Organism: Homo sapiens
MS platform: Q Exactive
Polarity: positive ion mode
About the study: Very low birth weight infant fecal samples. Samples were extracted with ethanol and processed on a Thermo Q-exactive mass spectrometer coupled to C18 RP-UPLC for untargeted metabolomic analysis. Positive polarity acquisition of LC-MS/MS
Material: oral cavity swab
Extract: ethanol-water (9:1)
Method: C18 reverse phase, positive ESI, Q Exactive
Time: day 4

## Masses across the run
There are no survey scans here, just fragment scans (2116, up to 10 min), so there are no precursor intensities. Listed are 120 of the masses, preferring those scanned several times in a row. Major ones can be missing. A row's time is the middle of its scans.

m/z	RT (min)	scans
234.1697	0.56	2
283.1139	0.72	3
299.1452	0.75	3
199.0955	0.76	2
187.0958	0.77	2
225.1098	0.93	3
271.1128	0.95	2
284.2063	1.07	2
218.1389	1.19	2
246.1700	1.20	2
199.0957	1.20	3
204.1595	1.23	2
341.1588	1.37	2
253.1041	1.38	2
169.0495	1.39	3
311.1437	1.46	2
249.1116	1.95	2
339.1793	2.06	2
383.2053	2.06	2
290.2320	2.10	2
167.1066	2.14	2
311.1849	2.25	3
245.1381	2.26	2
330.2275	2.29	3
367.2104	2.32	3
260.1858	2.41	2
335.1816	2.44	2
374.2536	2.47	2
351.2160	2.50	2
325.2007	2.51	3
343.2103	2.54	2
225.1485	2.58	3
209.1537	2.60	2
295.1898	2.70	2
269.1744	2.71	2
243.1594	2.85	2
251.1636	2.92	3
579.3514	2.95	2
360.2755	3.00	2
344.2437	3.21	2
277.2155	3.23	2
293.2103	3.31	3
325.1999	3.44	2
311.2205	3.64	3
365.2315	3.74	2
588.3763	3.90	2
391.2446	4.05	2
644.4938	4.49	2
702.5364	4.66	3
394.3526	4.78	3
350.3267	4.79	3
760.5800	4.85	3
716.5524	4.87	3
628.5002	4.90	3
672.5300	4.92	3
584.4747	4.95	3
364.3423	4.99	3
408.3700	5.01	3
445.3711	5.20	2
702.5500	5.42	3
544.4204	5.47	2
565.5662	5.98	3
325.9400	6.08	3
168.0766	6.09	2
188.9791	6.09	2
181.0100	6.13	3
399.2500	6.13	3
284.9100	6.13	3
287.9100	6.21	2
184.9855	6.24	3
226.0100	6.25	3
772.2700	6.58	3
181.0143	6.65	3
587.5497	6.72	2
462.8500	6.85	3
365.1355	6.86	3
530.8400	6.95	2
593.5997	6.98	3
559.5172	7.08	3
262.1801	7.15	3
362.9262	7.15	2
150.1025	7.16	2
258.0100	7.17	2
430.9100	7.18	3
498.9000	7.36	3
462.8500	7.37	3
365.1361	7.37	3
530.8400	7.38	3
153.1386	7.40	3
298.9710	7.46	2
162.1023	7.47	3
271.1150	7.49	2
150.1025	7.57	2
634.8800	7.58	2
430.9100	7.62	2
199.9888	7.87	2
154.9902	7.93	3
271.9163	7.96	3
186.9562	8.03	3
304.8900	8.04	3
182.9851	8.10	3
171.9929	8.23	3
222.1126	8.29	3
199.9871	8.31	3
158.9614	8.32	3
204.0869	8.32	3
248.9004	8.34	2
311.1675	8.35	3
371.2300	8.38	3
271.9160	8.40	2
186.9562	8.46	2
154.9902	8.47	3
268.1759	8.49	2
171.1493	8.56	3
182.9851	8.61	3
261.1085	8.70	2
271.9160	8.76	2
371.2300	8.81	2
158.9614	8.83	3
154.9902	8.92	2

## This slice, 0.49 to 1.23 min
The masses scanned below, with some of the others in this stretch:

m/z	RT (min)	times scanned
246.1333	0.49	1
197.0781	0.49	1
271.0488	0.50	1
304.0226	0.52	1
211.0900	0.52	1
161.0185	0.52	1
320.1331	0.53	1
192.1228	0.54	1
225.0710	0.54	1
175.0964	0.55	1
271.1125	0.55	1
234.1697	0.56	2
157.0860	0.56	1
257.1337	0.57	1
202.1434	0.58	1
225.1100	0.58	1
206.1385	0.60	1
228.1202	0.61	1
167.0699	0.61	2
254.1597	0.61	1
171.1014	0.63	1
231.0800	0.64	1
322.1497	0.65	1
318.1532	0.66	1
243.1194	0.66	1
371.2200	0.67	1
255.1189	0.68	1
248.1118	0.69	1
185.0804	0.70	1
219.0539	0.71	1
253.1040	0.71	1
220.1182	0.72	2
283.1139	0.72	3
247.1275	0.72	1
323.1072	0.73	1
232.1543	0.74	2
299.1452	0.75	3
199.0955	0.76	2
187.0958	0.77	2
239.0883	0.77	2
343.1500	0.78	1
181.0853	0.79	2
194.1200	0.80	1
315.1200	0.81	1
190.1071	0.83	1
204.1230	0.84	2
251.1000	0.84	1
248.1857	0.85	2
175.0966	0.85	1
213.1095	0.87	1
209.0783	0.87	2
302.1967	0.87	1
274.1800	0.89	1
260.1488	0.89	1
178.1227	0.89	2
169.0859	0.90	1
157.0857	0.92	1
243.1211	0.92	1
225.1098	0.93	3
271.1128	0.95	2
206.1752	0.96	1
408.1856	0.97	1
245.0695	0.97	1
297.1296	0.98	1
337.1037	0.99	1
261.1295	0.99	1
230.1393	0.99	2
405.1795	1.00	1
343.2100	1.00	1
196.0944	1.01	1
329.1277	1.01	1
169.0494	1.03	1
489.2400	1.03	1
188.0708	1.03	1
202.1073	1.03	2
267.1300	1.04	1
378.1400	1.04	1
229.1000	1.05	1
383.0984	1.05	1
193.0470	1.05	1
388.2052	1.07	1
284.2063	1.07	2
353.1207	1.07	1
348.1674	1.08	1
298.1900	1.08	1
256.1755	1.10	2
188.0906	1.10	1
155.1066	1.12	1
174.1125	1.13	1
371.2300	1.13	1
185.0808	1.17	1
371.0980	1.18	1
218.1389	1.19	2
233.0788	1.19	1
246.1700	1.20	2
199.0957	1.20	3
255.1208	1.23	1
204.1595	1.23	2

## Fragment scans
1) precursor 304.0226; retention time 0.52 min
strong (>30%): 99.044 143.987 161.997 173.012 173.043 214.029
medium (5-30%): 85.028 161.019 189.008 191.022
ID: Low-mass fragments fit 85.028 C4H5O2+. Ranked ion formulas (unconfirmed): C9H10N3O7S+ 0.49. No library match.

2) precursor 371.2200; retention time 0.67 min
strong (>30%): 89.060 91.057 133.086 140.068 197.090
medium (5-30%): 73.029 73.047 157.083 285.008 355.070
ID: Low-mass fragments fit 89.060 C4H9O2+, 73.029 C3H5O2+. Often a marker: 89.060 (polyethylene glycol unit); isomers are possible. No confident formula. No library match.

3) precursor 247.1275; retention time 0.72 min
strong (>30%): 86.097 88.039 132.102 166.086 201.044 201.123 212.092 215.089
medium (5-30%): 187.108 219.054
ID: C10H19N2O5+; most likely C10H18N2O5 as [M+H]+. No structure assigned. Likely class: Carboxylic acids and derivatives.
Structure candidates for C10H18N2O5 [M+H]+, most likely first:
0.16 Asp-Ile, CCC(C)C(NC(=O)C(N)CC(=O)O)C(=O)O
0.10 aspartylleucine, CC(C)CC(NC(=O)C(N)CC(=O)O)C(=O)O
0.74 something else
Peak formulas, by exact mass:
212.092 C10H14NO4+ (loss of H2O + NH3)
201.123 C9H17N2O3+ (loss of CH2O2)
187.108 C8H15N2O3+ (loss of C2H4O2)
166.086 C9H12NO2+
132.102 C6H14NO2+
88.039 C3H6NO2+
86.097 C5H12N+

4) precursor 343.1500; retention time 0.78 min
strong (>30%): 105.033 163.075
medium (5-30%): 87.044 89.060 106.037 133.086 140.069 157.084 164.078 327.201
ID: Low-mass fragments fit 89.060 C4H9O2+, 87.044 C4H7O2+. Often a marker: 89.060 (polyethylene glycol unit); isomers are possible. Ranked ion formulas (unconfirmed): C15H23N2O7+ 0.32. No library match.

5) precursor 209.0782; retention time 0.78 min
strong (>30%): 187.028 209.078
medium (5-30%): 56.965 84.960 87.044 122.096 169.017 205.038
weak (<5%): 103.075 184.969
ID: Composition C9H14NaO4+; not identified further. This ion alone may not settle the call.

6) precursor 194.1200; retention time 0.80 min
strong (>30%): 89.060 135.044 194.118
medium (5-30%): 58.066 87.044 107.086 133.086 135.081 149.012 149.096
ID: C11H16NO2+; most likely C11H15NO2 as [M+H]+. No structure assigned.
Peak formulas, by exact mass:
194.118 C11H16NO2+ (precursor)
149.096 C10H13O+ (loss of CH3NO)
135.081 C9H11O+ (loss of C2H5NO)
135.044 C8H7O2+ (loss of C3H9N)
107.086 C8H11+ (loss of C3H5NO2)
87.044 C4H7O2+
58.066 C3H8N+

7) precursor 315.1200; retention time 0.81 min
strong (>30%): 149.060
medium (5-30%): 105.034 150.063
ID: No confident formula. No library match.

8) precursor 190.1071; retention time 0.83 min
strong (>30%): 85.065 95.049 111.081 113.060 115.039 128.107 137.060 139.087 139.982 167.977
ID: Composition C8H16NO4+; not identified further.
Peak formulas, by exact mass:
137.060 C8H9O2+ (loss of 2 H2O + NH3)
115.039 C5H7O3+ (loss of C3H9NO)
113.060 C6H9O2+ (loss of C2H7NO2)
111.081 C7H11O+ (loss of CH5NO3)
95.049 C6H7O+
85.065 C5H9O+

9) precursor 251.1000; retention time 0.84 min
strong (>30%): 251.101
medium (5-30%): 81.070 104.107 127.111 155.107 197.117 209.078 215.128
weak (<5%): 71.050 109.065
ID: C10H16N2NaO4+; most likely C10H16N2O4 as [M+Na]+. No structure assigned. This ion alone may not settle the call.
Peak formulas, by exact mass:
251.101 C10H16N2NaO4+ (precursor)
209.078 C9H14NaO4+ (loss of CH2N2)
155.107 C9H15O2+ (loss of CHN2NaO2)
127.111 C8H15O+
109.065 C7H9O+
104.107 C5H14NO+
81.070 C6H9+
71.050 C4H7O+

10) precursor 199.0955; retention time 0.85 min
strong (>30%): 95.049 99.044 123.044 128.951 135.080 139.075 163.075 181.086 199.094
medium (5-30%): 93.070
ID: Precursor loses H2O to 181.086, 2 H2O to 163.075, C2H4O2 to 139.075, CH2O2 + H2O to 135.080. Low-mass fragments fit 93.070 C7H9+. No confident formula. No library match.

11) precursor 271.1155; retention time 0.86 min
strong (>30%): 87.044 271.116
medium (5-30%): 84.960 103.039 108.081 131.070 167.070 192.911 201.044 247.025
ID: Low-mass fragments fit 108.081 C7H10N+, 103.039 C4H7O3+, 87.044 C4H7O2+. No confident formula. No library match.

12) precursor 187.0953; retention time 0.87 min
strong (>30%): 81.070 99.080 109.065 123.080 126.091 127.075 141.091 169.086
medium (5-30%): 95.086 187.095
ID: C9H15O4+; most likely C9H14O4 as [M+H]+. No structure assigned. A better scan would help confirm this.
Peak formulas, by exact mass:
187.095 C9H15O4+ (precursor)
169.086 C9H13O3+ (loss of H2O)
141.091 C8H13O2+ (loss of CH2O2)
127.075 C7H11O2+ (loss of C2H4O2)
109.065 C7H9O+ (loss of C2H6O3)
99.080 C6H11O+ (loss of C3H4O3)
95.086 C7H11+ (loss of C2H4O4)
81.070 C6H9+

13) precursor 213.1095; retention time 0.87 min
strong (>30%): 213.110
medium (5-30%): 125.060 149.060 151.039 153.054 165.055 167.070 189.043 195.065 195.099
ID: Ion formula probably C9H18NaO4+. The call may need more than this one scan.

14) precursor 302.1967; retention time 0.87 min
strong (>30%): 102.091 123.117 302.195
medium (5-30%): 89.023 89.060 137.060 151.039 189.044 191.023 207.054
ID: C15H28NO5+; most likely C15H27NO5 as [M+H]+. No structure assigned. A better scan would help confirm this.
Structure candidates for C15H27NO5 [M+H]+, most likely first:
0.42 CC1(C)CC(OC(=O)CCC(=O)O)CC(C)(C)N1CCO
0.03 CCON1C(C)(C)CC(OC(=O)CCC(=O)O)CC1(C)C
0.55 something else
Peak formulas, by exact mass:
302.195 C15H28NO5+ (precursor)
151.039 C8H7O3+
137.060 C8H9O2+
123.117 C9H15+
102.091 C5H12NO+
89.060 C4H9O2+
89.023 C3H5O3+

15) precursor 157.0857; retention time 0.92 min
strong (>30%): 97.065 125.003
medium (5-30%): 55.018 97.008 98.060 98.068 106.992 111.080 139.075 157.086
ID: C8H13O3+; most likely C8H12O3 as [M+H]+. No structure assigned.
Structure candidates for C8H12O3 [M+H]+, most likely first:
0.14 6-(2-oxopropyl)oxan-2-one, CC(=O)CC1CCCC(=O)O1
0.08 5-butanoyloxolan-2-one, CCCC(=O)C1CCC(=O)O1
0.04 3-(3-oxobutyl)oxolan-2-one, CC(=O)CCC1CCOC1=O
0.74 something else
Peak formulas, by exact mass:
157.086 C8H13O3+ (precursor)
139.075 C8H11O2+ (loss of H2O)
111.080 C7H11O+ (loss of CH2O2)
97.065 C6H9O+ (loss of C2H4O2)
55.018 C3H3O+

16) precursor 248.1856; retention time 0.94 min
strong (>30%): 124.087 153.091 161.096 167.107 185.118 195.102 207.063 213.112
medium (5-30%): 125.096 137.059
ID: C12H26NO4+; most likely C12H22O4 as [M+NH4]+. No structure assigned.

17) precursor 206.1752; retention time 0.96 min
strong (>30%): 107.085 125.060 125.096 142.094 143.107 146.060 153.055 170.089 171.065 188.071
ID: C10H24NO3+; most likely C10H20O3 as [M+NH4]+. No structure assigned. Much of the strong signal is not assigned to this ion.

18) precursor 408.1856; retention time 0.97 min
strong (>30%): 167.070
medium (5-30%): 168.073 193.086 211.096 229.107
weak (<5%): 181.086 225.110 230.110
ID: [M+NH4]+ of C17H26O10; a weak lead is COc1cc(CC(O)CO)cc(OC)c1OC1OC(CO)C(O)C(O)C1O or something close to it.
Peak formulas, by exact mass:
229.107 C11H17O5+
211.096 C11H15O4+
193.086 C11H13O3+
167.070 C9H11O3+

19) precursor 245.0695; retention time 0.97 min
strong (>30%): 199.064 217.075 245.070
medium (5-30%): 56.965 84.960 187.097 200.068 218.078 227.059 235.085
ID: Likely metal adduct ion.

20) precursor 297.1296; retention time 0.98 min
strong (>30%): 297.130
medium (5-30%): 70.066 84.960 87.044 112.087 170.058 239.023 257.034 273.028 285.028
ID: Low-mass fragments fit 87.044 C4H7O2+, 70.066 C4H8N+. Often a marker: 70.066 (proline immonium); isomers are possible. No confident formula. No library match.

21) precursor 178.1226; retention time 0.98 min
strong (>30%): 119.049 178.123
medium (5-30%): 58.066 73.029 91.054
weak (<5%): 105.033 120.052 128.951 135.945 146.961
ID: C11H16NO+; most likely C11H16NO as [M]+. No structure assigned.
Structure candidates for C11H16NO [M]+, most likely first:
0.52 trimethyl(phenacyl)azanium, C[N+](C)(C)CC(=O)c1ccccc1
0.48 something else
Peak formulas, by exact mass:
178.123 C11H16NO+ (precursor)
119.049 C8H7O+ (loss of C3H9N)
105.033 C7H5O+ (loss of C4H11N)
91.054 C7H7+ (loss of C4H9NO)
58.066 C3H8N+

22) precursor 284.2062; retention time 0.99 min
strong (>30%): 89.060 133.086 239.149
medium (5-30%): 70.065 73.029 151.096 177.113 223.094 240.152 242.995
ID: [M+NH4]+ of C12H26O6; best candidate, uncertain: 3,6,9,12,15-Pentaoxaheptadecan-1-ol, CCOCCOCCOCCOCCOCCO. Likely class: Organooxygen compounds.
Structure candidates for C12H26O6 [M+NH4]+, most likely first:
0.54 3,6,9,12,15-Pentaoxaheptadecan-1-ol, CCOCCOCCOCCOCCOCCO
0.46 something else
Peak formulas, by exact mass:
239.149 C10H23O6+ (loss of C2H7N)
151.096 C6H15O4+
133.086 C6H13O3+
89.060 C4H9O2+
73.029 C3H5O2+

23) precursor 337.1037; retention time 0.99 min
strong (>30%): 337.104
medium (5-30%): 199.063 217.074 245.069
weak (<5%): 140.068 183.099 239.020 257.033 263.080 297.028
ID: Ion formula probably C18H18NaO5+. A better scan would help confirm this.

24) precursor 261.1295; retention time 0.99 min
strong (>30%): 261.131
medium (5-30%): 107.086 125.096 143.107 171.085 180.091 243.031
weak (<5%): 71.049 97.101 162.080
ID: Ion formula probably C10H22NaO6+. This ion alone may not settle the call.

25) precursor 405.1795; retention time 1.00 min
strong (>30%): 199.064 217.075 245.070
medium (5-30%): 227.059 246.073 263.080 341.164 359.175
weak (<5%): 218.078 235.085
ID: Ranked ion formulas (unconfirmed): C16H29N4O6S+ 0.14. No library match.

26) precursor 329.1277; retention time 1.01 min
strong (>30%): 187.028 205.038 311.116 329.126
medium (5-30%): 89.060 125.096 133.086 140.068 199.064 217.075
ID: Low-mass fragments fit 89.060 C4H9O2+. Often a marker: 89.060 (polyethylene glycol unit); isomers are possible. No confident formula. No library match.

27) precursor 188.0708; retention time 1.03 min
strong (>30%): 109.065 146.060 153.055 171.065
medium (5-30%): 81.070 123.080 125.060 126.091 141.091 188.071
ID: Ion formula probably C11H10NO2+. Much of the strong signal is not assigned to this ion.

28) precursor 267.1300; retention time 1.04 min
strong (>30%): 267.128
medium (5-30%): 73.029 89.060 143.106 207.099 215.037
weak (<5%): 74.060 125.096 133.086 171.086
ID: Low-mass fragments fit 89.060 C4H9O2+, 74.060 C3H8NO+, 73.029 C3H5O2+. Often a marker: 89.060 (polyethylene glycol unit); isomers are possible. Ranked ion formulas (unconfirmed): C8H19N4O6+ 0.08. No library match.

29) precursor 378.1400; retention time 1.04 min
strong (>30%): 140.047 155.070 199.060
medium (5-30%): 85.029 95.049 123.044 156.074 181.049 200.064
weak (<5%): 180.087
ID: [M+NH4]+ of C15H20O10: Glucosyringic acid, COc1cc(C(=O)O)cc(OC)c1OC1OC(CO)C(O)C(O)C1O, or an isomer much like it. Likely class: Tannins.
Structure candidates for C15H20O10 [M+NH4]+, most likely first:
0.40 Glucosyringic acid, COc1cc(C(=O)O)cc(OC)c1OC1OC(CO)C(O)C(O)C1O
0.12 Benzoic acid + 1O, 2MeO, O-Hex, COc1cc(C(=O)OC2OC(CO)C(O)C(O)C2O)cc(OC)c1O
0.48 something else
Peak formulas, by exact mass:
199.060 C9H11O5+
181.049 C9H9O4+
180.087 C6H14NO5+
155.070 C8H11O3+
140.047 C7H8O3+•
123.044 C7H7O2+
95.049 C6H7O+
85.029 C4H5O2+

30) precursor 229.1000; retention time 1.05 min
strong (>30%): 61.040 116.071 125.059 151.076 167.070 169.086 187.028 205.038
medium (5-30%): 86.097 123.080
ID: Low-mass fragments fit 116.071 C5H10NO2+, 86.097 C5H12N+. Often a marker: 86.097 (leucine or isoleucine immonium); isomers are possible. No confident formula. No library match.

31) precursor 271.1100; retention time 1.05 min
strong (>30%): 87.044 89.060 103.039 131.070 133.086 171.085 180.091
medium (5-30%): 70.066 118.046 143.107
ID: Low-mass fragments fit 103.039 C4H7O3+, 89.060 C4H9O2+, 87.044 C4H7O2+, 70.066 C4H8N+. Often a marker: 89.060 (polyethylene glycol unit), 70.066 (proline immonium); isomers are possible. Ranked ion formulas (unconfirmed): C12H19N2O3S+ 0.14. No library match.

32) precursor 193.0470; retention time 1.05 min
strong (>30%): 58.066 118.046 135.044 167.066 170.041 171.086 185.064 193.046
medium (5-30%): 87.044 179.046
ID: Composition C8H10NaO4+; not identified further. This ion alone may not settle the call. Much of the strong signal is not assigned to this ion.

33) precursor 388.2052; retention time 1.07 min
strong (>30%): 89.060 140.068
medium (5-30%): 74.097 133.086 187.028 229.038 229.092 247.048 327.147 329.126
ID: Low-mass fragments fit 89.060 C4H9O2+, 74.097 C4H12N+. Often a marker: 89.060 (polyethylene glycol unit); isomers are possible. No confident formula. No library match.

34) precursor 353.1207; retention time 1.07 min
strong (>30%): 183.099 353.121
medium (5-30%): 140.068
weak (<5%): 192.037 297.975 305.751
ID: Ion formula probably C15H22NaO8+. A better scan would help confirm this.
Peak formulas, by exact mass:
353.121 C15H22NaO8+ (precursor)
183.099 C8H16NaO3+

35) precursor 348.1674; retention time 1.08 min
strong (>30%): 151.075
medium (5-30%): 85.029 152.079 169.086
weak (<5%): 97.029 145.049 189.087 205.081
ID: Ion formula probably C15H26NO8+. A better scan would help confirm this.
Peak formulas, by exact mass:
169.086 C9H13O3+
151.075 C9H11O2+
145.049 C6H9O4+
85.029 C4H5O2+

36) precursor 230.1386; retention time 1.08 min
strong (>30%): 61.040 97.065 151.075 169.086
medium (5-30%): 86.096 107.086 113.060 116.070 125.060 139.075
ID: Composition C11H20NO4+; not identified further.
Peak formulas, by exact mass:
169.086 C9H13O3+ (loss of C2H7NO)
151.075 C9H11O2+
139.075 C8H11O2+ (loss of C3H9NO2)
125.060 C7H9O2+
113.060 C6H9O2+
107.086 C8H11+
97.065 C6H9O+

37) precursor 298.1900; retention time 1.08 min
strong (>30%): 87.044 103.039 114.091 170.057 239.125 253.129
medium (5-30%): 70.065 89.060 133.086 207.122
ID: Low-mass fragments fit 89.060 C4H9O2+, 87.044 C4H7O2+, 70.065 C4H8N+. Often a marker: 89.060 (polyethylene glycol unit), 70.065 (proline immonium); isomers are possible. No confident formula. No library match.

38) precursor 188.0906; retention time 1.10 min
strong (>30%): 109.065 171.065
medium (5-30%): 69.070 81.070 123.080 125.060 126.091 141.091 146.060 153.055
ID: C8H14NO4+; most likely C8H10O4 as [M+NH4]+. No structure assigned.
Peak formulas, by exact mass:
171.065 C8H11O4+ (loss of NH3)
153.055 C8H9O3+ (loss of H2O + NH3)
125.060 C7H9O2+ (loss of CH5NO2)
109.065 C7H9O+ (loss of CH5NO3)
81.070 C6H9+
69.070 C5H9+

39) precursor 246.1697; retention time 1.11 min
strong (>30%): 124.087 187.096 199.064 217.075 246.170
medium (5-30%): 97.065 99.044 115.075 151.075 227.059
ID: C12H24NO4+; most likely C12H24NO4 as [M]+. No structure assigned.

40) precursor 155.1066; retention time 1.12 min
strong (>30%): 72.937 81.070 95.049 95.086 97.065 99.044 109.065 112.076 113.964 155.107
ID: C9H15O2+; most likely C9H14O2 as [M+H]+. No structure assigned.
Peak formulas, by exact mass:
155.107 C9H15O2+ (precursor)
109.065 C7H9O+ (loss of C2H6O)
99.044 C5H7O2+ (loss of C4H8)
97.065 C6H9O+ (loss of C3H6O)
95.086 C7H11+ (loss of C2H4O2)
95.049 C6H7O+ (loss of C3H8O)
81.070 C6H9+ (loss of C3H6O2)

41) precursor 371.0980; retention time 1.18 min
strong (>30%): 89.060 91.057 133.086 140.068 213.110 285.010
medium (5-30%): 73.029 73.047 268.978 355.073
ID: Low-mass fragments fit 89.060 C4H9O2+, 73.029 C3H5O2+. Often a marker: 89.060 (polyethylene glycol unit); isomers are possible. No confident formula. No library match.

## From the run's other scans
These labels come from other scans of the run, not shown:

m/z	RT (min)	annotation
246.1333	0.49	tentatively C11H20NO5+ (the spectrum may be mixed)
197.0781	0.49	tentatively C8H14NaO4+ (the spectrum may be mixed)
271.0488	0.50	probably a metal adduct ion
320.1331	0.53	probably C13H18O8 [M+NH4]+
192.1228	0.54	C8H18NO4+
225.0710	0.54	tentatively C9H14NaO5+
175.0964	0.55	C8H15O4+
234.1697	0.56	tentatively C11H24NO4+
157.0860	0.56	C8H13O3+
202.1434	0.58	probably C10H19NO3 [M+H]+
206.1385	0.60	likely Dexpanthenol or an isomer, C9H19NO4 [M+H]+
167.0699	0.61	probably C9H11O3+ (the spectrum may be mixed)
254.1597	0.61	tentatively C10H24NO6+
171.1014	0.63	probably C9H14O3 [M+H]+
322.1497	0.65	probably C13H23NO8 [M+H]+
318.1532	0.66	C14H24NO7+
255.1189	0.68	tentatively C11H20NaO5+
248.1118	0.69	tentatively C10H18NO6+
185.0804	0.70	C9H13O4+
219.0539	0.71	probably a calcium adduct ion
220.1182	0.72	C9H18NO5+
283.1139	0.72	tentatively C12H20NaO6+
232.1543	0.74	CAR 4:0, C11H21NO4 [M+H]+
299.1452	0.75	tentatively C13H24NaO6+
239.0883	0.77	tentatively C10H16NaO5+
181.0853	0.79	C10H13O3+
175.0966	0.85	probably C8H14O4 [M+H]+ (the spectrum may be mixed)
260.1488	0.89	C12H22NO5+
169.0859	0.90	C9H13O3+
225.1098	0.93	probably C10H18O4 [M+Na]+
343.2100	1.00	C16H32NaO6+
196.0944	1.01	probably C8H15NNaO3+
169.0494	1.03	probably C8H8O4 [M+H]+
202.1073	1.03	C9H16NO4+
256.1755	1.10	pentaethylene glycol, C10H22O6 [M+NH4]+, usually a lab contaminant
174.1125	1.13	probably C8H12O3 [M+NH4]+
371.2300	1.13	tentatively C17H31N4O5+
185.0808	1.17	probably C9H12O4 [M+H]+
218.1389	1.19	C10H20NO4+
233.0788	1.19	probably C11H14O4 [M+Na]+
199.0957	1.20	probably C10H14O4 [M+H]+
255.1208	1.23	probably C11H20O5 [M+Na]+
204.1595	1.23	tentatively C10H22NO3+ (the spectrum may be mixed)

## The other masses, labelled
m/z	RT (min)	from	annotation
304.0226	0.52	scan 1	unassigned
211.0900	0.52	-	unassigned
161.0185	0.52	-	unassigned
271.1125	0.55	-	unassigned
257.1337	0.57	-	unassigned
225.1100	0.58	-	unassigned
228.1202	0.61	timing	probably [M+Na]+ of the molecule that gives 206.1385 (likely Dexpanthenol or an isomer)
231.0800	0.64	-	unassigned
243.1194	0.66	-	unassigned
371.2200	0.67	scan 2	unassigned
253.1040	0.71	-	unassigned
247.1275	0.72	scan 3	probably C10H18N2O5 [M+H]+
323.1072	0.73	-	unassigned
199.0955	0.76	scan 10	unassigned
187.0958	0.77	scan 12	probably C9H14O4 [M+H]+
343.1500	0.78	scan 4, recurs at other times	unassigned (perhaps background, or a peak's tail)
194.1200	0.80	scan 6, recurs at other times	probably C11H15NO2 [M+H]+ (perhaps background, or a peak's tail)
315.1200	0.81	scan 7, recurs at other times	unassigned (perhaps background, or a peak's tail)
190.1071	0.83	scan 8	C8H16NO4+
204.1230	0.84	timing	probably [M+NH4]+ of the molecule that gives 187.0958 (C9H14O4)
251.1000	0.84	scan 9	probably C10H16N2O4 [M+Na]+
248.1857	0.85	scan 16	probably C12H22O4 [M+NH4]+
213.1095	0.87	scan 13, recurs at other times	tentatively C9H18NaO4+ (perhaps background, or a peak's tail)
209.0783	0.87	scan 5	probably C9H14NaO4+
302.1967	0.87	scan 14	probably C15H27NO5 [M+H]+
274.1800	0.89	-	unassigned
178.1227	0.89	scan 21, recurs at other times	probably C11H16NO [M]+ (perhaps background, or a peak's tail)
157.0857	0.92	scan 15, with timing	probably [M+H-H2O]+ of the molecule that gives 175.0966 (C8H14O4)
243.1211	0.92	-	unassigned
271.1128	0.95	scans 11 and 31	unassigned
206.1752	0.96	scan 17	probably C10H20O3 [M+NH4]+ (the spectrum may be mixed)
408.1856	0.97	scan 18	tentatively COc1cc(CC(O)CO)cc(OC)c1OC1OC(CO)C(O)C(O)C1O or an isomer, C17H26O10 [M+NH4]+
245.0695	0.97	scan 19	probably a metal adduct ion
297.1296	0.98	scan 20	unassigned
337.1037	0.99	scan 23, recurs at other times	tentatively C18H18NaO5+ (perhaps background, or a peak's tail)
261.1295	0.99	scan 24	tentatively C10H22NaO6+
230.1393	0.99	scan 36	C11H20NO4+
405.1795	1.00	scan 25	unassigned
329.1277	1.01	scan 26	unassigned
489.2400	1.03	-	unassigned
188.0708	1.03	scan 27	tentatively C11H10NO2+ (the spectrum may be mixed)
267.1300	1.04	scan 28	unassigned
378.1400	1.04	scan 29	Glucosyringic acid or an isomer, C15H20O10 [M+NH4]+
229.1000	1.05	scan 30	unassigned
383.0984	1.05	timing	probably [M+Na]+ of the molecule that gives 378.1400 (Glucosyringic acid or an isomer)
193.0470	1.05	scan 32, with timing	probably [M+Na]+ of the molecule that gives 188.0906 (C8H10O4)
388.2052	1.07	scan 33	unassigned
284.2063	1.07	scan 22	tentatively 3,6,9,12,15-Pentaoxaheptadecan-1-ol, C12H26O6 [M+NH4]+, usually a lab contaminant
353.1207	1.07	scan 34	tentatively C15H22NaO8+
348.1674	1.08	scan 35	tentatively C15H26NO8+
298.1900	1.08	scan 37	unassigned
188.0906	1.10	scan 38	probably C8H10O4 [M+NH4]+
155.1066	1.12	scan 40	probably C9H14O2 [M+H]+
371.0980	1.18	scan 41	unassigned
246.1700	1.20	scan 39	probably C12H24NO4 [M]+

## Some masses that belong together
- At 0.60 min, 2 masses probably come from one molecule, likely Dexpanthenol or an isomer (C9H19NO4): 206.1385 [M+H]+ and 228.1202 [M+Na]+.
- At 0.77 min, 2 masses probably come from one molecule, C9H14O4: 187.0958 [M+H]+ and 204.1230 [M+NH4]+.
- At 0.85 min, 2 masses probably come from one molecule, C8H14O4: 175.0966 [M+H]+ and 157.0857 [M+H-H2O]+.
- At 1.04 min, 2 masses probably come from one molecule, Glucosyringic acid or an isomer (C15H20O10): 378.1400 [M+NH4]+ and 383.0984 [M+Na]+.
- At 1.10 min, 2 masses probably come from one molecule, C8H10O4: 188.0906 [M+NH4]+ and 193.0470 [M+Na]+.